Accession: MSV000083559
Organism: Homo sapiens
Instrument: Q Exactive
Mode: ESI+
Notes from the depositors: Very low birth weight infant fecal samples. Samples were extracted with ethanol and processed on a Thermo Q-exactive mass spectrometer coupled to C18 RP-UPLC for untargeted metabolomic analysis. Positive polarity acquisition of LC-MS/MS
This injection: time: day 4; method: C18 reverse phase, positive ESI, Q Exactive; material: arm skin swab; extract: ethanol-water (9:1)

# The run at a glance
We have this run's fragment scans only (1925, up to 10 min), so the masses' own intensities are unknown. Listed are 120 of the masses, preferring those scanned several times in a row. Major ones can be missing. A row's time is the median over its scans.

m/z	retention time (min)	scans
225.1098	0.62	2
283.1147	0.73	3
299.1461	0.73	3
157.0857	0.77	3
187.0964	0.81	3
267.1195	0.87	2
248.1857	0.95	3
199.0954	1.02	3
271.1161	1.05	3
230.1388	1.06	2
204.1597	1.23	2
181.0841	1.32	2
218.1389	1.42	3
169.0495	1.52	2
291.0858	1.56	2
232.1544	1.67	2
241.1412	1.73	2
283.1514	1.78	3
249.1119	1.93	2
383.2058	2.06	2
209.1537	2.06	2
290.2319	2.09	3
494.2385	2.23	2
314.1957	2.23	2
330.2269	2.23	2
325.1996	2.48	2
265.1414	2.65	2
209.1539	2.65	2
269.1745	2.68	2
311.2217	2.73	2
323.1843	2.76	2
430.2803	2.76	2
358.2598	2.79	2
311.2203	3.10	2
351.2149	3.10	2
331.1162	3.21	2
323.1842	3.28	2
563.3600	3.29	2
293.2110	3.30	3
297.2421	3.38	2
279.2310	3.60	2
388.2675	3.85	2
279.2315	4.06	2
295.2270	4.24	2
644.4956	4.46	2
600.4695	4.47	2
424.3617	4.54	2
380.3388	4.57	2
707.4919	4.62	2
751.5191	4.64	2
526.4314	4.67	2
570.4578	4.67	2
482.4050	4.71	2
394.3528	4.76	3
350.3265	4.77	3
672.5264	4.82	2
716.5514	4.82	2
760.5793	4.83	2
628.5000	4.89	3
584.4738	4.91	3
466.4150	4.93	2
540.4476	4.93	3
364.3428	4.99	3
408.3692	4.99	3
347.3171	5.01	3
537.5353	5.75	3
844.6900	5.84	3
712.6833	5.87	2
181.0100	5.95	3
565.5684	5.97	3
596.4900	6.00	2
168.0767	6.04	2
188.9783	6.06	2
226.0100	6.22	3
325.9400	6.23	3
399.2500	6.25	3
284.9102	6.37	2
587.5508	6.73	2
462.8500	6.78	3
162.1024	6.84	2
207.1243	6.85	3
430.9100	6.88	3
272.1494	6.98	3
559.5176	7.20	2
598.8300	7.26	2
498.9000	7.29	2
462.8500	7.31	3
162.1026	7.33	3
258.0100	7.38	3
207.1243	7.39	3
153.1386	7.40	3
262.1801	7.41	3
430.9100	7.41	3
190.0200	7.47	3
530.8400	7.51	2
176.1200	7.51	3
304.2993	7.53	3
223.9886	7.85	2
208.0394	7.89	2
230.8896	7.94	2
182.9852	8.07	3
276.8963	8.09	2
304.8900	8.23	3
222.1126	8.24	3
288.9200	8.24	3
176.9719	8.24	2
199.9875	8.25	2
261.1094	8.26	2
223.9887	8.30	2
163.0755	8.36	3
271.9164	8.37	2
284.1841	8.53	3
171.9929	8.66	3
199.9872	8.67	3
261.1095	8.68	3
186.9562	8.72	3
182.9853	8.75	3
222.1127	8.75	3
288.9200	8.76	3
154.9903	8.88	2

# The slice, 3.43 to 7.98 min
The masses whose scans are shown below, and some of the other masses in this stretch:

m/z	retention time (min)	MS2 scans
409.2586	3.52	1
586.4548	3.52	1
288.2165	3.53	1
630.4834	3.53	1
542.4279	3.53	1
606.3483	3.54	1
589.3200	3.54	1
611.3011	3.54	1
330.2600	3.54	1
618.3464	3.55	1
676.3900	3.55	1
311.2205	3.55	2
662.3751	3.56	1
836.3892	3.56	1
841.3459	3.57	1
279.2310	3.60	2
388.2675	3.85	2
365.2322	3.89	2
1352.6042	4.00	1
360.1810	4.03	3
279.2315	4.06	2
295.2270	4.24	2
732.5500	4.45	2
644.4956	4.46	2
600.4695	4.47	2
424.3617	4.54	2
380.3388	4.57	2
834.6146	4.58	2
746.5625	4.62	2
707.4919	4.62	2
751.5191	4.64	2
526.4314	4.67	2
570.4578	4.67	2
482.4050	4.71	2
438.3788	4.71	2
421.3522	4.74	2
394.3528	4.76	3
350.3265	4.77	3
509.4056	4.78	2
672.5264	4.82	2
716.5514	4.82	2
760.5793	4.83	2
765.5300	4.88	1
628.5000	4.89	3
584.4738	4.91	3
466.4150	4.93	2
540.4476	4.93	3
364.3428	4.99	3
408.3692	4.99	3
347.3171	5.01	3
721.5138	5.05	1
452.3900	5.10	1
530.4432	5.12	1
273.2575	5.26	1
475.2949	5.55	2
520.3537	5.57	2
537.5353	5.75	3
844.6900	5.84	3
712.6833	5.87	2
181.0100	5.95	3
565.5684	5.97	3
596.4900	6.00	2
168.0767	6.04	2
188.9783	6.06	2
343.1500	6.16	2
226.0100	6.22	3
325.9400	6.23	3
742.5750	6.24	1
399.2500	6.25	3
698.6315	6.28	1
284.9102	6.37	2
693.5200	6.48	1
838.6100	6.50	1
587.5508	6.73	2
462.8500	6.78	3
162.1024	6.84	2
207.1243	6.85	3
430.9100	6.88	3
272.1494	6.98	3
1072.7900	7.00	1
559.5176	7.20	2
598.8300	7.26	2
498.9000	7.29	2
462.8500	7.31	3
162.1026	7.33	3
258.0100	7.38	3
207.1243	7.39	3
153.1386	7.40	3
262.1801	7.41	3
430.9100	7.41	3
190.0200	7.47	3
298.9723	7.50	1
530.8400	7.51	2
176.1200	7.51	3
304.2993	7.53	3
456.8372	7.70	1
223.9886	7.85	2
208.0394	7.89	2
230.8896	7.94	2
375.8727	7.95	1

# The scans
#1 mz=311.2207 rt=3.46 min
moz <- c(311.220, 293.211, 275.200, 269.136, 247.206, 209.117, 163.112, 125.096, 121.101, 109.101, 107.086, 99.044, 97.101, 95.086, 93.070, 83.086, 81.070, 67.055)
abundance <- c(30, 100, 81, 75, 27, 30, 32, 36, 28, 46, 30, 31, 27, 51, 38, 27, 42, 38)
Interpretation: Ion formula C18H31O4+; adduct and structure open. This scan alone may not settle the call. Estimated probability 0.91.
Peaks:
  m/z 311.220 C18H31O4+ precursor
  m/z 293.211 C18H29O3+ loss of H2O
  m/z 275.200 C18H27O2+ loss of 2 H2O
  m/z 247.206 C17H27O+ loss of CH2O2 + H2O
  m/z 209.117 C12H17O3+
  m/z 163.112 C11H15O+
  m/z 125.096 C8H13O+
  m/z 121.101 C9H13+
  m/z 109.101 C8H13+
  m/z 107.086 C8H11+
  m/z 99.044 C5H7O2+
  m/z 97.101 C7H13+
  m/z 95.086 C7H11+
  m/z 93.070 C7H9+
  m/z 83.086 C6H11+
  m/z 81.070 C6H9+
  m/z 67.055 C5H7+

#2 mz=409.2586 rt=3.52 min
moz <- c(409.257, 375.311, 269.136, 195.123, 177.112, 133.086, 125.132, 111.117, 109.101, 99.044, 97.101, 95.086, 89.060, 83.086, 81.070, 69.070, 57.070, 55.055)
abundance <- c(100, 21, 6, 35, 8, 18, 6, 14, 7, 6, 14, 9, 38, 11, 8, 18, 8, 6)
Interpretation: C21H38NaO6+; most likely C21H38O6 as [M+Na]+. No structure assigned. This ion alone may not settle the call. Estimated probability 0.73.
Peaks:
  m/z 409.257 C21H38NaO6+ precursor
  m/z 269.136 C12H22NaO5+
  m/z 195.123 C8H19O5+
  m/z 125.132 C9H17+
  m/z 111.117 C8H15+
  m/z 109.101 C8H13+
  m/z 99.044 C5H7O2+
  m/z 97.101 C7H13+
  m/z 95.086 C7H11+
  m/z 83.086 C6H11+
  m/z 81.070 C6H9+
  m/z 69.070 C5H9+
  m/z 57.070 C4H9+
  m/z 55.055 C4H7+

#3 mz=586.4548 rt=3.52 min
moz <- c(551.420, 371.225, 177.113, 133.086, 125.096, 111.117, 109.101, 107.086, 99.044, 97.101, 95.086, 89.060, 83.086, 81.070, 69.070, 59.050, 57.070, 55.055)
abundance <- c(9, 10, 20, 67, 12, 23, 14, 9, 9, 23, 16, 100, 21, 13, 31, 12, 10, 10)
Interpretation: C29H64NO10+; most likely C29H60O10 as [M+NH4]+. No structure assigned. Estimated probability 0.96.
Candidates for C29H60O10 [M+NH4]+, with the chance of each:
  CCCCCCCCCCCC(O)COCCOCCOCCOCCOCCOCCOCCOCCO (in silico) 11%
  CCCCCCCCCCCOCCOCCOCCOCCOCCOCCOCCOCCOCCO 5%
  not listed 84%
Peaks:
  m/z 177.113 C8H17O4+
  m/z 133.086 C6H13O3+
  m/z 125.096 C8H13O+
  m/z 111.117 C8H15+
  m/z 109.101 C8H13+
  m/z 107.086 C8H11+
  m/z 99.044 C5H7O2+
  m/z 97.101 C7H13+
  m/z 95.086 C7H11+
  m/z 89.060 C4H9O2+
  m/z 83.086 C6H11+
  m/z 81.070 C6H9+
  m/z 69.070 C5H9+
  m/z 59.050 C3H7O+
  m/z 57.070 C4H9+
  m/z 55.055 C4H7+

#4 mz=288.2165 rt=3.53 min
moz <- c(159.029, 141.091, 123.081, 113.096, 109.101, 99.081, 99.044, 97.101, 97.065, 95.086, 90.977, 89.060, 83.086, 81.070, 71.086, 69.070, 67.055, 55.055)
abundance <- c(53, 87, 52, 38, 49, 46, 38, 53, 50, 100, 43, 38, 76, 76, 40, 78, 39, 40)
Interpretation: C15H30NO4+; most likely C15H26O4 as [M+NH4]+. No structure assigned. Estimated probability 0.81.
Peaks:
  m/z 141.091 C8H13O2+
  m/z 123.081 C8H11O+
  m/z 113.096 C7H13O+
  m/z 109.101 C8H13+
  m/z 99.081 C6H11O+
  m/z 99.044 C5H7O2+
  m/z 97.101 C7H13+
  m/z 97.065 C6H9O+
  m/z 95.086 C7H11+
  m/z 83.086 C6H11+
  m/z 81.070 C6H9+
  m/z 71.086 C5H11+
  m/z 69.070 C5H9+
  m/z 67.055 C5H7+
  m/z 55.055 C4H7+

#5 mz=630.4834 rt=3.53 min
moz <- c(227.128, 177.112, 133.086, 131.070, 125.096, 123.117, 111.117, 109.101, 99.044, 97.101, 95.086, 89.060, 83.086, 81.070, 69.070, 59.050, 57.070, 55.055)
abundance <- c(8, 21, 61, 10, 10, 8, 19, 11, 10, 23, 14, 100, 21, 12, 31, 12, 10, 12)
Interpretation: C31H68NO11+; most likely C31H64O11 as [M+NH4]+. No structure assigned. Estimated probability 0.95.
Candidates for C31H64O11 [M+NH4]+, with the chance of each:
  CCCCCCCCCCCC(O)COCCOCCOCCOCCOCCOCCOCCOCCOCCO (in silico) 7%
  CCCCCCCCCCCOCCOCCOCCOCCOCCOCCOCCOCCOCCOCCO 3%
  not listed 90%
Peaks:
  m/z 227.128 C12H19O4+
  m/z 177.112 C8H17O4+
  m/z 133.086 C6H13O3+
  m/z 131.070 C6H11O3+
  m/z 125.096 C8H13O+
  m/z 123.117 C9H15+
  m/z 111.117 C8H15+
  m/z 109.101 C8H13+
  m/z 99.044 C5H7O2+
  m/z 97.101 C7H13+
  m/z 95.086 C7H11+
  m/z 89.060 C4H9O2+
  m/z 83.086 C6H11+
  m/z 81.070 C6H9+
  m/z 69.070 C5H9+
  m/z 59.050 C3H7O+
  m/z 57.070 C4H9+
  m/z 55.055 C4H7+

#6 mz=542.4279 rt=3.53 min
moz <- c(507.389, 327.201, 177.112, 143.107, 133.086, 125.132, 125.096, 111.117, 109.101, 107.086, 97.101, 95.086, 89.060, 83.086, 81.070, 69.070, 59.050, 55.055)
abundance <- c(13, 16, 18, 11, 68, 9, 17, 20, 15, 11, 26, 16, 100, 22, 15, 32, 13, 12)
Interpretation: C27H60NO9+; most likely C27H56O9 as [M+NH4]+. No structure assigned. Estimated probability 0.95. Class: Organooxygen compounds.
Candidates for C27H56O9 [M+NH4]+, with the chance of each:
  CCCCCCCCCCCC(O)COCCOCCOCCOCCOCCOCCOCCO (in silico) 9%
  CCCCCCCCCCCCOCOCCOCCOCCOCCOCCOCCOCCO 5%
  not listed 86%
Peaks:
  m/z 507.389 C27H55O8+ loss of H2O + NH3
  m/z 327.201 C14H31O8+
  m/z 177.112 C8H17O4+
  m/z 143.107 C8H15O2+
  m/z 133.086 C6H13O3+
  m/z 125.132 C9H17+
  m/z 125.096 C8H13O+
  m/z 111.117 C8H15+
  m/z 109.101 C8H13+
  m/z 107.086 C8H11+
  m/z 97.101 C7H13+
  m/z 95.086 C7H11+
  m/z 89.060 C4H9O2+
  m/z 83.086 C6H11+
  m/z 81.070 C6H9+
  m/z 69.070 C5H9+
  m/z 59.050 C3H7O+
  m/z 55.055 C4H7+

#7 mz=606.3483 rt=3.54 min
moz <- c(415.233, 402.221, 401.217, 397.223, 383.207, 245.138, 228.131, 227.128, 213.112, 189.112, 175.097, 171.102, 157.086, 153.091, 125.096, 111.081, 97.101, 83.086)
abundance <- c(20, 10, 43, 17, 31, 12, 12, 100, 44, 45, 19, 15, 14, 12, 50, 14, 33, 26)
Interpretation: Tentative composition C29H52NO12+.
Peaks:
  m/z 415.233 C21H35O8+
  m/z 401.217 C20H33O8+
  m/z 397.223 C21H33O7+
  m/z 383.207 C20H31O7+
  m/z 245.138 C12H21O5+
  m/z 227.128 C12H19O4+
  m/z 213.112 C11H17O4+
  m/z 189.112 C9H17O4+
  m/z 175.097 C8H15O4+
  m/z 171.102 C9H15O3+
  m/z 157.086 C8H13O3+
  m/z 153.091 C9H13O2+
  m/z 125.096 C8H13O+
  m/z 111.081 C7H11O+
  m/z 97.101 C7H13+
  m/z 83.086 C6H11+

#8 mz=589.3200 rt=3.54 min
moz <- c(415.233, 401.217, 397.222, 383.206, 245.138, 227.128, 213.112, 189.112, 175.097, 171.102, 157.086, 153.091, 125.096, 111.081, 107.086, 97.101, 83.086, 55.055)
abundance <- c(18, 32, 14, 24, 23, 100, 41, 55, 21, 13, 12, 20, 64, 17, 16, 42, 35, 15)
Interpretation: Tentative composition C29H49O12+.
Peaks:
  m/z 415.233 C21H35O8+
  m/z 401.217 C20H33O8+
  m/z 397.222 C21H33O7+
  m/z 383.206 C20H31O7+
  m/z 245.138 C12H21O5+
  m/z 227.128 C12H19O4+
  m/z 213.112 C11H17O4+
  m/z 189.112 C9H17O4+
  m/z 175.097 C8H15O4+
  m/z 171.102 C9H15O3+
  m/z 157.086 C8H13O3+
  m/z 153.091 C9H13O2+
  m/z 125.096 C8H13O+
  m/z 111.081 C7H11O+
  m/z 107.086 C8H11+
  m/z 97.101 C7H13+
  m/z 83.086 C6H11+
  m/z 55.055 C4H7+

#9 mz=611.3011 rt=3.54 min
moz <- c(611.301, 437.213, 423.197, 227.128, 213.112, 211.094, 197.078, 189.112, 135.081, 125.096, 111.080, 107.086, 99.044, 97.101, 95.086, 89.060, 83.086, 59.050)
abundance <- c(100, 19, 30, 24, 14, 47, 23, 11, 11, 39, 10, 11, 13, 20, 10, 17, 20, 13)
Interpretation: Tentative composition C29H48NaO12+.
Peaks:
  m/z 611.301 C29H48NaO12+ precursor
  m/z 437.213 C21H34NaO8+
  m/z 227.128 C12H19O4+
  m/z 213.112 C11H17O4+
  m/z 211.094 C9H16NaO4+
  m/z 197.078 C8H14NaO4+
  m/z 189.112 C9H17O4+
  m/z 135.081 C9H11O+
  m/z 125.096 C8H13O+
  m/z 111.080 C7H11O+
  m/z 107.086 C8H11+
  m/z 99.044 C5H7O2+
  m/z 97.101 C7H13+
  m/z 95.086 C7H11+
  m/z 89.060 C4H9O2+
  m/z 83.086 C6H11+
  m/z 59.050 C3H7O+

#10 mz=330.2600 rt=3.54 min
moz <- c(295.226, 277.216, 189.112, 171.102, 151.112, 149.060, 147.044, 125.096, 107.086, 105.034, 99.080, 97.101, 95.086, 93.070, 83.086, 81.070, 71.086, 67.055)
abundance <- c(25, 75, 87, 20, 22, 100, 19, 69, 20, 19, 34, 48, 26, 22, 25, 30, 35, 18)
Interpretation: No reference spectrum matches. No formula scored well. By mass alone: 107.086 C8H11+, 97.101 C7H13+, 95.086 C7H11+, 93.070 C7H9+, 83.086 C6H11+, 81.070 C6H9+, 71.086 C5H11+, 67.055 C5H7+.

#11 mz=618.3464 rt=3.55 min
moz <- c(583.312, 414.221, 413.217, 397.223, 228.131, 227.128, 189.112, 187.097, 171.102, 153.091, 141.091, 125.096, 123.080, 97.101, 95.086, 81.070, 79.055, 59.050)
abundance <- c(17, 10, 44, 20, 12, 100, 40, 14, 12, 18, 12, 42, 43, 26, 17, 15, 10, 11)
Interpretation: Tentative composition C30H52NO12+. This ion alone may not settle the call. Estimated probability 0.58.
Peaks:
  m/z 583.312 C30H47O11+ loss of H2O + NH3
  m/z 413.217 C21H33O8+
  m/z 397.223 C21H33O7+
  m/z 227.128 C12H19O4+
  m/z 189.112 C9H17O4+
  m/z 187.097 C9H15O4+
  m/z 171.102 C9H15O3+
  m/z 153.091 C9H13O2+
  m/z 141.091 C8H13O2+
  m/z 125.096 C8H13O+
  m/z 123.080 C8H11O+
  m/z 97.101 C7H13+
  m/z 95.086 C7H11+
  m/z 81.070 C6H9+
  m/z 79.055 C6H7+
  m/z 59.050 C3H7O+

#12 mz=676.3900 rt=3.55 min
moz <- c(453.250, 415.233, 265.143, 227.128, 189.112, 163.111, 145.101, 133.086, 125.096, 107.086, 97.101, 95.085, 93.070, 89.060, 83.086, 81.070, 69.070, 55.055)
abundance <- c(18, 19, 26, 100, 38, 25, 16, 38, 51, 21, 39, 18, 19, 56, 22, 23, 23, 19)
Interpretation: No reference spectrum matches. Candidate ion formulas, none certain: C33H58NO13+, score 0.44. By mass alone: 145.101 C11H13+, 107.086 C8H11+, 97.101 C7H13+, 95.085 C7H11+, 93.070 C7H9+, 89.060 C4H9O2+, 83.086 C6H11+, 81.070 C6H9+, 69.070 C5H9+, 55.055 C4H7+. Possible markers: 89.060 (polyethylene glycol unit).

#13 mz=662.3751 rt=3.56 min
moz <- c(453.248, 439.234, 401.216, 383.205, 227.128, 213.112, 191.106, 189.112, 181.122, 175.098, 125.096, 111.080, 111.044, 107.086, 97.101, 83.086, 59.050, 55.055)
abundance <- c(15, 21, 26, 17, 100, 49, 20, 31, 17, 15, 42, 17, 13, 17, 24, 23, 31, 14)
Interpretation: Tentative composition C32H56NO13+. This scan alone may not settle the call. Estimated probability 0.76.
Peaks:
  m/z 453.248 C24H37O8+
  m/z 439.234 C23H35O8+
  m/z 401.216 C20H33O8+
  m/z 383.205 C20H31O7+
  m/z 227.128 C12H19O4+
  m/z 213.112 C11H17O4+
  m/z 191.106 C12H15O2+
  m/z 189.112 C9H17O4+
  m/z 181.122 C11H17O2+
  m/z 125.096 C8H13O+
  m/z 111.080 C7H11O+
  m/z 111.044 C6H7O2+
  m/z 107.086 C8H11+
  m/z 97.101 C7H13+
  m/z 83.086 C6H11+
  m/z 59.050 C3H7O+
  m/z 55.055 C4H7+

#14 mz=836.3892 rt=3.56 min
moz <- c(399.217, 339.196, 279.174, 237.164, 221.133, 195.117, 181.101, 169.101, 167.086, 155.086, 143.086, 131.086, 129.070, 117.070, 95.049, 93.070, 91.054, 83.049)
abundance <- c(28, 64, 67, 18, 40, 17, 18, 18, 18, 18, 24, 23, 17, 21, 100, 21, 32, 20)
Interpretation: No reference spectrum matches. No formula scored well. By mass alone: 169.101 C13H13+, 155.086 C12H11+, 143.086 C11H11+, 131.086 C10H11+, 129.070 C10H9+, 117.070 C9H9+, 93.070 C7H9+, 91.054 C7H7+, 83.049 C5H7O+. Possible markers: 91.054 (benzyl or tropylium).

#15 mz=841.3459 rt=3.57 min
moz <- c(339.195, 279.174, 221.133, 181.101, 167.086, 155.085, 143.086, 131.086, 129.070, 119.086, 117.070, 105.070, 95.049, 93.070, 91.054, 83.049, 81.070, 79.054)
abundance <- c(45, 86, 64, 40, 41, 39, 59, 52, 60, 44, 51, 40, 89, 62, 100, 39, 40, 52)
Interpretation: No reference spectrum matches. No formula scored well. By mass alone: 155.085 C12H11+, 143.086 C11H11+, 131.086 C10H11+, 129.070 C10H9+, 119.086 C9H11+, 117.070 C9H9+, 105.070 C8H9+, 93.070 C7H9+, 91.054 C7H7+, 81.070 C6H9+, 79.054 C6H7+. Possible markers: 91.054 (benzyl or tropylium).

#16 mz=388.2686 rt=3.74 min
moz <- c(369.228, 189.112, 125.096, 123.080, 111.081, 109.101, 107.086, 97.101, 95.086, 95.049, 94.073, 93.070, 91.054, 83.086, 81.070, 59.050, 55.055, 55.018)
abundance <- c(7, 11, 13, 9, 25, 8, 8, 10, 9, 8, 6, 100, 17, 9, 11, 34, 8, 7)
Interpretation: C20H38NO6+; most likely C20H34O6 as [M+NH4]+. No structure assigned. Estimated probability 0.84.
Peaks:
  m/z 189.112 C9H17O4+
  m/z 125.096 C8H13O+
  m/z 123.080 C8H11O+
  m/z 111.081 C7H11O+
  m/z 109.101 C8H13+
  m/z 107.086 C8H11+
  m/z 97.101 C7H13+
  m/z 95.086 C7H11+
  m/z 95.049 C6H7O+
  m/z 93.070 C7H9+
  m/z 91.054 C7H7+
  m/z 83.086 C6H11+
  m/z 81.070 C6H9+
  m/z 59.050 C3H7O+
  m/z 55.055 C4H7+
  m/z 55.018 C3H3O+

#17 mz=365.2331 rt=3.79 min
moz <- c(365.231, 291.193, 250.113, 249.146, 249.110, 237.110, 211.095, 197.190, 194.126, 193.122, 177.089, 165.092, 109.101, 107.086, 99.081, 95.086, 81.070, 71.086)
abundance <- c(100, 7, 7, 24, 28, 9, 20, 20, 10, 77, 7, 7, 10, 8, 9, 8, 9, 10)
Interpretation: Tentative composition C21H33O5+. This scan alone may not settle the call. Estimated probability 0.88.
Peaks:
  m/z 365.231 C21H33O5+ precursor
  m/z 197.190 C13H25O+
  m/z 193.122 C12H17O2+
  m/z 165.092 C10H13O2+
  m/z 109.101 C8H13+
  m/z 107.086 C8H11+
  m/z 99.081 C6H11O+
  m/z 95.086 C7H11+
  m/z 81.070 C6H9+
  m/z 71.086 C5H11+

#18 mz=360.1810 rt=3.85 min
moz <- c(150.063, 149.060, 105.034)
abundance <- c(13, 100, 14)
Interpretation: Tentative composition C20H26NO5+. Estimated probability 0.53.
Peaks:
  m/z 149.060 C9H9O2+
  m/z 105.034 C7H5O+

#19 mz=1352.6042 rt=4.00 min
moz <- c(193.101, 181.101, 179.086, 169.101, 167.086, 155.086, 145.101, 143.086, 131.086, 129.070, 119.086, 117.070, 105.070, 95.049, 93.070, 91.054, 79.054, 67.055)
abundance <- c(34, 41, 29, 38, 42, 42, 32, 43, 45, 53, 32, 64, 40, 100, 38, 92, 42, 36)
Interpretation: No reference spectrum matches. No formula scored well. By mass alone: 169.101 C13H13+, 155.086 C12H11+, 145.101 C11H13+, 143.086 C11H11+, 131.086 C10H11+, 129.070 C10H9+, 119.086 C9H11+, 117.070 C9H9+, 105.070 C8H9+, 93.070 C7H9+, 91.054 C7H7+, 79.054 C6H7+, 67.055 C5H7+. Possible markers: 91.054 (benzyl or tropylium).

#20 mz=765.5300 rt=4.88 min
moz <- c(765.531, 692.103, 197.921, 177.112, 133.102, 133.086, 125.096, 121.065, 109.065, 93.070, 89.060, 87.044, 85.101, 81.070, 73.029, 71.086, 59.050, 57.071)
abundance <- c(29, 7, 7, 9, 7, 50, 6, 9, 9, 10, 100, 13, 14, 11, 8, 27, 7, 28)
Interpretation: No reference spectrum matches. No formula scored well. By mass alone: 133.102 C10H13+, 121.065 C8H9O+, 93.070 C7H9+, 89.060 C4H9O2+, 87.044 C4H7O2+, 85.101 C6H13+, 81.070 C6H9+, 73.029 C3H5O2+, 71.086 C5H11+, 59.050 C3H7O+, 57.071 C4H9+. Possible markers: 89.060 (polyethylene glycol unit).

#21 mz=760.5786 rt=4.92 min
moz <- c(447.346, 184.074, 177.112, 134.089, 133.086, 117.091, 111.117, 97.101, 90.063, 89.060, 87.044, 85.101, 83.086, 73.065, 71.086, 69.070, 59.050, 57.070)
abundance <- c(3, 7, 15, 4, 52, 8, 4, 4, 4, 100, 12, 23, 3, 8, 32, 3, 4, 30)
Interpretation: Tentatively CCCCCCCCCCCCCCOCCOCCOCCOCCOCCOCCOCCOCCOCCOCCOCCOCCO or a related isomer (C38H78O13, [M+NH4]+). Estimated probability 0.53. Class: Organooxygen compounds.
Peaks:
  m/z 177.112 C8H17O4+
  m/z 133.086 C6H13O3+
  m/z 117.091 C6H13O2+
  m/z 97.101 C7H13+
  m/z 89.060 C4H9O2+
  m/z 87.044 C4H7O2+
  m/z 85.101 C6H13+
  m/z 73.065 C4H9O+
  m/z 71.086 C5H11+
  m/z 57.070 C4H9+

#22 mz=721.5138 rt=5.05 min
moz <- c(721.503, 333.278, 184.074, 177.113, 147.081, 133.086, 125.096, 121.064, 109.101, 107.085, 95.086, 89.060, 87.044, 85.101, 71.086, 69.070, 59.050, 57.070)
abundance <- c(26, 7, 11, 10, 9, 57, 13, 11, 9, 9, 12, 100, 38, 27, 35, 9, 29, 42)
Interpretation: Tentative composition C38H73O12+. This ion alone may not settle the call. Estimated probability 0.58.
Peaks:
  m/z 721.503 C38H73O12+ precursor
  m/z 333.278 C22H37O2+
  m/z 177.113 C8H17O4+
  m/z 147.081 C10H11O+
  m/z 133.086 C6H13O3+
  m/z 125.096 C8H13O+
  m/z 121.064 C8H9O+
  m/z 109.101 C8H13+
  m/z 107.085 C8H11+
  m/z 95.086 C7H11+
  m/z 89.060 C4H9O2+
  m/z 87.044 C4H7O2+
  m/z 85.101 C6H13+
  m/z 71.086 C5H11+
  m/z 69.070 C5H9+
  m/z 59.050 C3H7O+
  m/z 57.070 C4H9+

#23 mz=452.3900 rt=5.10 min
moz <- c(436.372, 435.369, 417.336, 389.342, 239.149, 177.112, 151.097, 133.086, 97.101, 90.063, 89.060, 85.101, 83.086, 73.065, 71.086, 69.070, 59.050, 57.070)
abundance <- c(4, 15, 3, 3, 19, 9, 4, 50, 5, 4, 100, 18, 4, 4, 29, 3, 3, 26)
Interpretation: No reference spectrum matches. No formula scored well. By mass alone: 89.060 C4H9O2+, 85.101 C6H13+, 71.086 C5H11+, 57.070 C4H9+. Possible markers: 89.060 (polyethylene glycol unit).

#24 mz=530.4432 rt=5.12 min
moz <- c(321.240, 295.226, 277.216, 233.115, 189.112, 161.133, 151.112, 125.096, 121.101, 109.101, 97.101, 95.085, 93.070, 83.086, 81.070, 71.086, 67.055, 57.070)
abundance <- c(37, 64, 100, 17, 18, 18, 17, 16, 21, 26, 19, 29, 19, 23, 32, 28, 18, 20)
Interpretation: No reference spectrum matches. No formula scored well. By mass alone: 161.133 C12H17+, 121.101 C9H13+, 109.101 C8H13+, 97.101 C7H13+, 95.085 C7H11+, 93.070 C7H9+, 83.086 C6H11+, 81.070 C6H9+, 71.086 C5H11+, 67.055 C5H7+, 57.070 C4H9+.

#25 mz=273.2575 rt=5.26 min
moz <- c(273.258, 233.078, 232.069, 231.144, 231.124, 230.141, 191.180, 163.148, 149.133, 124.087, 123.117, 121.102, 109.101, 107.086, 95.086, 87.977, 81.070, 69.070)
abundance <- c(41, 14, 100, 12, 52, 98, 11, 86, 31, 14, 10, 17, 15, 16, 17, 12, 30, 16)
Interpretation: Ion formula C20H33+; adduct and structure open. This scan alone may not settle the call.

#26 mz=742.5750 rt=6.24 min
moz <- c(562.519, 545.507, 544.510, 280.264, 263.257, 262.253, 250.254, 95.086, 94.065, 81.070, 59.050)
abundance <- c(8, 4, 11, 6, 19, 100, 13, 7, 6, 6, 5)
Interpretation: Tentative composition C42H81NO7P+. This spectrum alone may not be enough to confirm it. Estimated probability 0.63.
Peaks:
  m/z 562.519 C36H68NO3+
  m/z 544.510 C36H66NO2+
  m/z 280.264 C18H34NO+
  m/z 262.253 C18H32N+
  m/z 250.254 C17H32N+
  m/z 95.086 C7H11+
  m/z 94.065 C6H8N+
  m/z 81.070 C6H9+
  m/z 59.050 C3H7O+

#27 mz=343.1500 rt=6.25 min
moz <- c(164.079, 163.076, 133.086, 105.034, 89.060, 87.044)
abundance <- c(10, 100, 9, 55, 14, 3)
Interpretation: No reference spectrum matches. Candidate ion formulas, none certain: C15H23N2O7+, score 0.55. Top candidate: [M+H]+ of C15H22N2O7. Under C15H23N2O7+: peaks explained: 163.076 C10H11O2+, 133.086 C6H13O3+, 105.034 C7H5O+, 89.060 C4H9O2+.

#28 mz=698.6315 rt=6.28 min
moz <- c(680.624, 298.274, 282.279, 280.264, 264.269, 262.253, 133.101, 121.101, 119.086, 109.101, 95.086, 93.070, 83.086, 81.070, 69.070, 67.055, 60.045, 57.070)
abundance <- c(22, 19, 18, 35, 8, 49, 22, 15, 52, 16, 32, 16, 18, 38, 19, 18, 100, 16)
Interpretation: Tentative composition C42H84NO6+. Estimated probability 0.61.
Peaks:
  m/z 298.274 C18H36NO2+
  m/z 282.279 C18H36NO+
  m/z 280.264 C18H34NO+
  m/z 264.269 C18H34N+
  m/z 262.253 C18H32N+
  m/z 133.101 C10H13+
  m/z 121.101 C9H13+
  m/z 119.086 C9H11+
  m/z 109.101 C8H13+
  m/z 95.086 C7H11+
  m/z 93.070 C7H9+
  m/z 83.086 C6H11+
  m/z 81.070 C6H9+
  m/z 69.070 C5H9+
  m/z 67.055 C5H7+
  m/z 60.045 C2H6NO+
  m/z 57.070 C4H9+

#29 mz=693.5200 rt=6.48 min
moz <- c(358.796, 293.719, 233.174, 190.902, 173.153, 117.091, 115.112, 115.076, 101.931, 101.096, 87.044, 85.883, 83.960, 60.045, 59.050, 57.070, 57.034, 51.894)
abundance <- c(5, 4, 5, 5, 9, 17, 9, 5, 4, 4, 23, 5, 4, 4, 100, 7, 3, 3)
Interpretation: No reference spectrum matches. Candidate ion formulas, none certain: C43H69N2O5+, score 0.14; C36H74N2O8P+, score 0.13. By mass alone: 87.044 C4H7O2+, 59.050 C3H7O+, 57.070 C4H9+.

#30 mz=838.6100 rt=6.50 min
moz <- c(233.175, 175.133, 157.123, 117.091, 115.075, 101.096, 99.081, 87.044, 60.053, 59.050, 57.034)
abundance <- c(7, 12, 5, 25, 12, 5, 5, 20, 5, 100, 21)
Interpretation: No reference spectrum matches. No formula scored well. By mass alone: 157.123 C9H17O2+, 87.044 C4H7O2+, 59.050 C3H7O+, 57.034 C3H5O+.

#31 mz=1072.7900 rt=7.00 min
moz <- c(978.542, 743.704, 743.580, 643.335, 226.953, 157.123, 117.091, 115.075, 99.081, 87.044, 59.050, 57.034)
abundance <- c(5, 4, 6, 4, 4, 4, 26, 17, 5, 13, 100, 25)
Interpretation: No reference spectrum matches. No formula scored well. By mass alone: 87.044 C4H7O2+, 59.050 C3H7O+, 57.034 C3H5O+.

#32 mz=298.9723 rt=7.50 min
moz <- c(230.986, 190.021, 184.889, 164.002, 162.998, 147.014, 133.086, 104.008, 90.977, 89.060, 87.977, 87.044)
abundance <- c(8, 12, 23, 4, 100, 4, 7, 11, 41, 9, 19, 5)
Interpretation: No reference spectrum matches. No formula scored well. By mass alone: 89.060 C4H9O2+, 87.044 C4H7O2+.

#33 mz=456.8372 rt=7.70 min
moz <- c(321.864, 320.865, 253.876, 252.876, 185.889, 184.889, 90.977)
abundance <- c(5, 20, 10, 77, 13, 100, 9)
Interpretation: Reads as inorganic or metal-containing ion. Estimated probability 0.80.

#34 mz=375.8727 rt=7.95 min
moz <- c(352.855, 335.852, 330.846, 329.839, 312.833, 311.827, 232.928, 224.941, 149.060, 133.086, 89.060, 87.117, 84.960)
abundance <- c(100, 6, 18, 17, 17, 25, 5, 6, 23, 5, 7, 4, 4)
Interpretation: Reads as inorganic or metal-containing ion. Estimated probability 0.80.

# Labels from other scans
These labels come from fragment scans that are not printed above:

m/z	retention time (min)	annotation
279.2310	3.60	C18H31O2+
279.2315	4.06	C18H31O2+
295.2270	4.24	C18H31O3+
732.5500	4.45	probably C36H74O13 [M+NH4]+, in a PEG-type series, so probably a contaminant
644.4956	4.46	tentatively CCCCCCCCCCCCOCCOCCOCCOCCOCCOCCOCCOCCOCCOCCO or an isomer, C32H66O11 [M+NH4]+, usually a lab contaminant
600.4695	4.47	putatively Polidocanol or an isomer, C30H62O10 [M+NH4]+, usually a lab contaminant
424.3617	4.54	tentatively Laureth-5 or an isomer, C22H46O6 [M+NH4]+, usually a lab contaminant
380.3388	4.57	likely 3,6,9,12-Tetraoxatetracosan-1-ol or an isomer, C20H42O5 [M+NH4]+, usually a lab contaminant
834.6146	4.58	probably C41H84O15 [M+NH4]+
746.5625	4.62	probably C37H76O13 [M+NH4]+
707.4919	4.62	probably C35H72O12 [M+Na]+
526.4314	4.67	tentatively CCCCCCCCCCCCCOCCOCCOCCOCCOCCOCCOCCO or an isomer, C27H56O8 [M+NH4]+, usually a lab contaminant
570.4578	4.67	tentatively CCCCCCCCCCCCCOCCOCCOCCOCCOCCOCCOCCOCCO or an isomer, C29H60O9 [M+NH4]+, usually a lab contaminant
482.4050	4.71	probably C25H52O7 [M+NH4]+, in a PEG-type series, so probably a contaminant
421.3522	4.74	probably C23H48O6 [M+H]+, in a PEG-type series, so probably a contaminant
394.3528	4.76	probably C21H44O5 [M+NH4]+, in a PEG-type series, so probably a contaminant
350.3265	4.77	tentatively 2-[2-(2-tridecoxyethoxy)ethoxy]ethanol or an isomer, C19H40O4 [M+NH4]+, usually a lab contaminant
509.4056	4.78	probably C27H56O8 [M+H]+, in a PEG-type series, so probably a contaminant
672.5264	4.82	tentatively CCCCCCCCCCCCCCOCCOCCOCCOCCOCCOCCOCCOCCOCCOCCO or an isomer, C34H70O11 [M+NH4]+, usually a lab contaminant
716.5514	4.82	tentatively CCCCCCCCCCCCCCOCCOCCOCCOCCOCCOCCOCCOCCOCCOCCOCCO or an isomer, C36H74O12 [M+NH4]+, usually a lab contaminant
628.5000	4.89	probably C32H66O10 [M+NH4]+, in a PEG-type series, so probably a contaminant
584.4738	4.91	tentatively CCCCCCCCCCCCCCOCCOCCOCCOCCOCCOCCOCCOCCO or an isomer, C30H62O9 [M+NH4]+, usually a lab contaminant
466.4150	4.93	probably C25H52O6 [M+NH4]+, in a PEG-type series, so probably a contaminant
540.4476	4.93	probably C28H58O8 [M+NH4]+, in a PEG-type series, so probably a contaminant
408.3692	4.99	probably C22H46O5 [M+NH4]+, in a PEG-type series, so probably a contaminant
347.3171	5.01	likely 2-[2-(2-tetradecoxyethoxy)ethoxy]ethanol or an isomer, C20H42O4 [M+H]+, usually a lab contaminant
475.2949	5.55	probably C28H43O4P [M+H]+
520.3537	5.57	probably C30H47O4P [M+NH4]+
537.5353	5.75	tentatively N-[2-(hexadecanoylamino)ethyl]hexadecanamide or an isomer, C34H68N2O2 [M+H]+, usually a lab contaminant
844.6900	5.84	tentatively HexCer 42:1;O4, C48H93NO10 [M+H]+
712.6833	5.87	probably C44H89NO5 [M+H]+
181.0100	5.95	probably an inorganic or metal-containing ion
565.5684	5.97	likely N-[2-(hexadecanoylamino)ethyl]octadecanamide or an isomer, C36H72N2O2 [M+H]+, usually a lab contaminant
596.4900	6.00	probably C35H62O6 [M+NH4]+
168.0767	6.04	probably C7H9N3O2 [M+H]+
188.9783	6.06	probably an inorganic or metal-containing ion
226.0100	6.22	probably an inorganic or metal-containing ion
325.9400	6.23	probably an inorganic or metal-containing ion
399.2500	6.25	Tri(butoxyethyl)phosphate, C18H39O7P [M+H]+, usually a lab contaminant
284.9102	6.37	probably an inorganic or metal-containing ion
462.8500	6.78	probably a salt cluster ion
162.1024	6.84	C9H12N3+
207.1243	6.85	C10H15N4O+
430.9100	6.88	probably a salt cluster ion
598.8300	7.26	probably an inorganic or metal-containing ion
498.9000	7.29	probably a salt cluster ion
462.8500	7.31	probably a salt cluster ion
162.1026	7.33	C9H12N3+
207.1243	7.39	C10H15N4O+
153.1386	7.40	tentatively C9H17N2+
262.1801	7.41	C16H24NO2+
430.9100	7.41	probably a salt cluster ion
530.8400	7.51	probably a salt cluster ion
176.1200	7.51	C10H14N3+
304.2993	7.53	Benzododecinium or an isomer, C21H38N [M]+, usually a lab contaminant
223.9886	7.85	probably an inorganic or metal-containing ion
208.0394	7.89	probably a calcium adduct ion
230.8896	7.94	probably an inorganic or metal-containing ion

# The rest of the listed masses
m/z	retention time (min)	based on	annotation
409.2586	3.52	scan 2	probably C21H38O6 [M+Na]+
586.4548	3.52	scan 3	probably C29H60O10 [M+NH4]+, in a PEG-type series, so probably a contaminant
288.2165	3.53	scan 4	probably C15H26O4 [M+NH4]+
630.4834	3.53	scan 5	probably C31H64O11 [M+NH4]+, in a PEG-type series, so probably a contaminant
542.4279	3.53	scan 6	probably C27H56O9 [M+NH4]+, in a PEG-type series, so probably a contaminant
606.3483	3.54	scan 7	tentatively C29H52NO12+
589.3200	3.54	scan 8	tentatively C29H49O12+
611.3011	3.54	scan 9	tentatively C29H48NaO12+
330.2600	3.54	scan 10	unlabelled
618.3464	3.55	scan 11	tentatively C30H52NO12+
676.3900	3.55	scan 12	unlabelled
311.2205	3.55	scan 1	probably C18H31O4+
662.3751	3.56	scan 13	tentatively C32H56NO13+
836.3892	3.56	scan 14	unlabelled
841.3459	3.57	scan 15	unlabelled
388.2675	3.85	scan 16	probably C20H34O6 [M+NH4]+
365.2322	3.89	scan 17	tentatively C21H33O5+
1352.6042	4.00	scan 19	unlabelled
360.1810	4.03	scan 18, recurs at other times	tentatively C20H26NO5+ (perhaps background, or a peak's tail)
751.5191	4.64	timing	probably [M+Na]+ of the molecule that gives 746.5625 (C37H76O13)
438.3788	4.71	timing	probably [M+NH4]+ of the molecule that gives 421.3522 (C23H48O6), in a PEG-type series, so probably a contaminant
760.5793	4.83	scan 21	tentatively CCCCCCCCCCCCCCOCCOCCOCCOCCOCCOCCOCCOCCOCCOCCOCCOCCO or an isomer, C38H78O13 [M+NH4]+, usually a lab contaminant
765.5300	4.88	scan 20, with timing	probably [M+Na]+ of the molecule that gives 760.5793 (C38H78O13), usually a lab contaminant
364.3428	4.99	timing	probably [M+NH4]+ of the molecule that gives 347.3171 (likely 2-[2-(2-tetradecoxyethoxy)ethoxy]ethanol or an isomer), usually a lab contaminant
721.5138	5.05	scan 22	tentatively C38H73O12+
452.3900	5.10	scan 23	unlabelled
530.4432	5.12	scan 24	unlabelled
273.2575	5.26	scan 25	probably C20H33+
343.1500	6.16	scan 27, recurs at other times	unlabelled (perhaps background, or a peak's tail)
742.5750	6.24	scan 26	tentatively C42H81NO7P+
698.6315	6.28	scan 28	tentatively C42H84NO6+
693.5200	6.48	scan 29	unlabelled
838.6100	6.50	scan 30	unlabelled
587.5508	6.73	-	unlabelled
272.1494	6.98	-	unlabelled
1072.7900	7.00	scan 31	unlabelled
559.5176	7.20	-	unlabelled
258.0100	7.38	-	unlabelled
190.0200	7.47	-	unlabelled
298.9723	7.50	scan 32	unlabelled
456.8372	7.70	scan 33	probably an inorganic or metal-containing ion
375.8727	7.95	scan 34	probably an inorganic or metal-containing ion

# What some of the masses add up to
- At 4.62 min, 2 masses probably come from one molecule, C37H76O13: 746.5625 [M+NH4]+ and 751.5191 [M+Na]+.
- At 4.74 min, 2 masses probably come from one molecule, C23H48O6, in a PEG-type series, so probably a contaminant: 421.3522 [M+H]+ and 438.3788 [M+NH4]+.
- At 4.83 min, 2 masses probably come from one molecule, tentatively CCCCCCCCCCCCCCOCCOCCOCCOCCOCCOCCOCCOCCOCCOCCOCCOCCO or an isomer (C38H78O13), usually a lab contaminant: 760.5793 [M+NH4]+ and 765.5300 [M+Na]+.
- At 5.01 min, 2 masses probably come from one molecule, likely 2-[2-(2-tetradecoxyethoxy)ethoxy]ethanol or an isomer (C20H42O4), usually a lab contaminant: 347.3171 [M+H]+ and 364.3428 [M+NH4]+.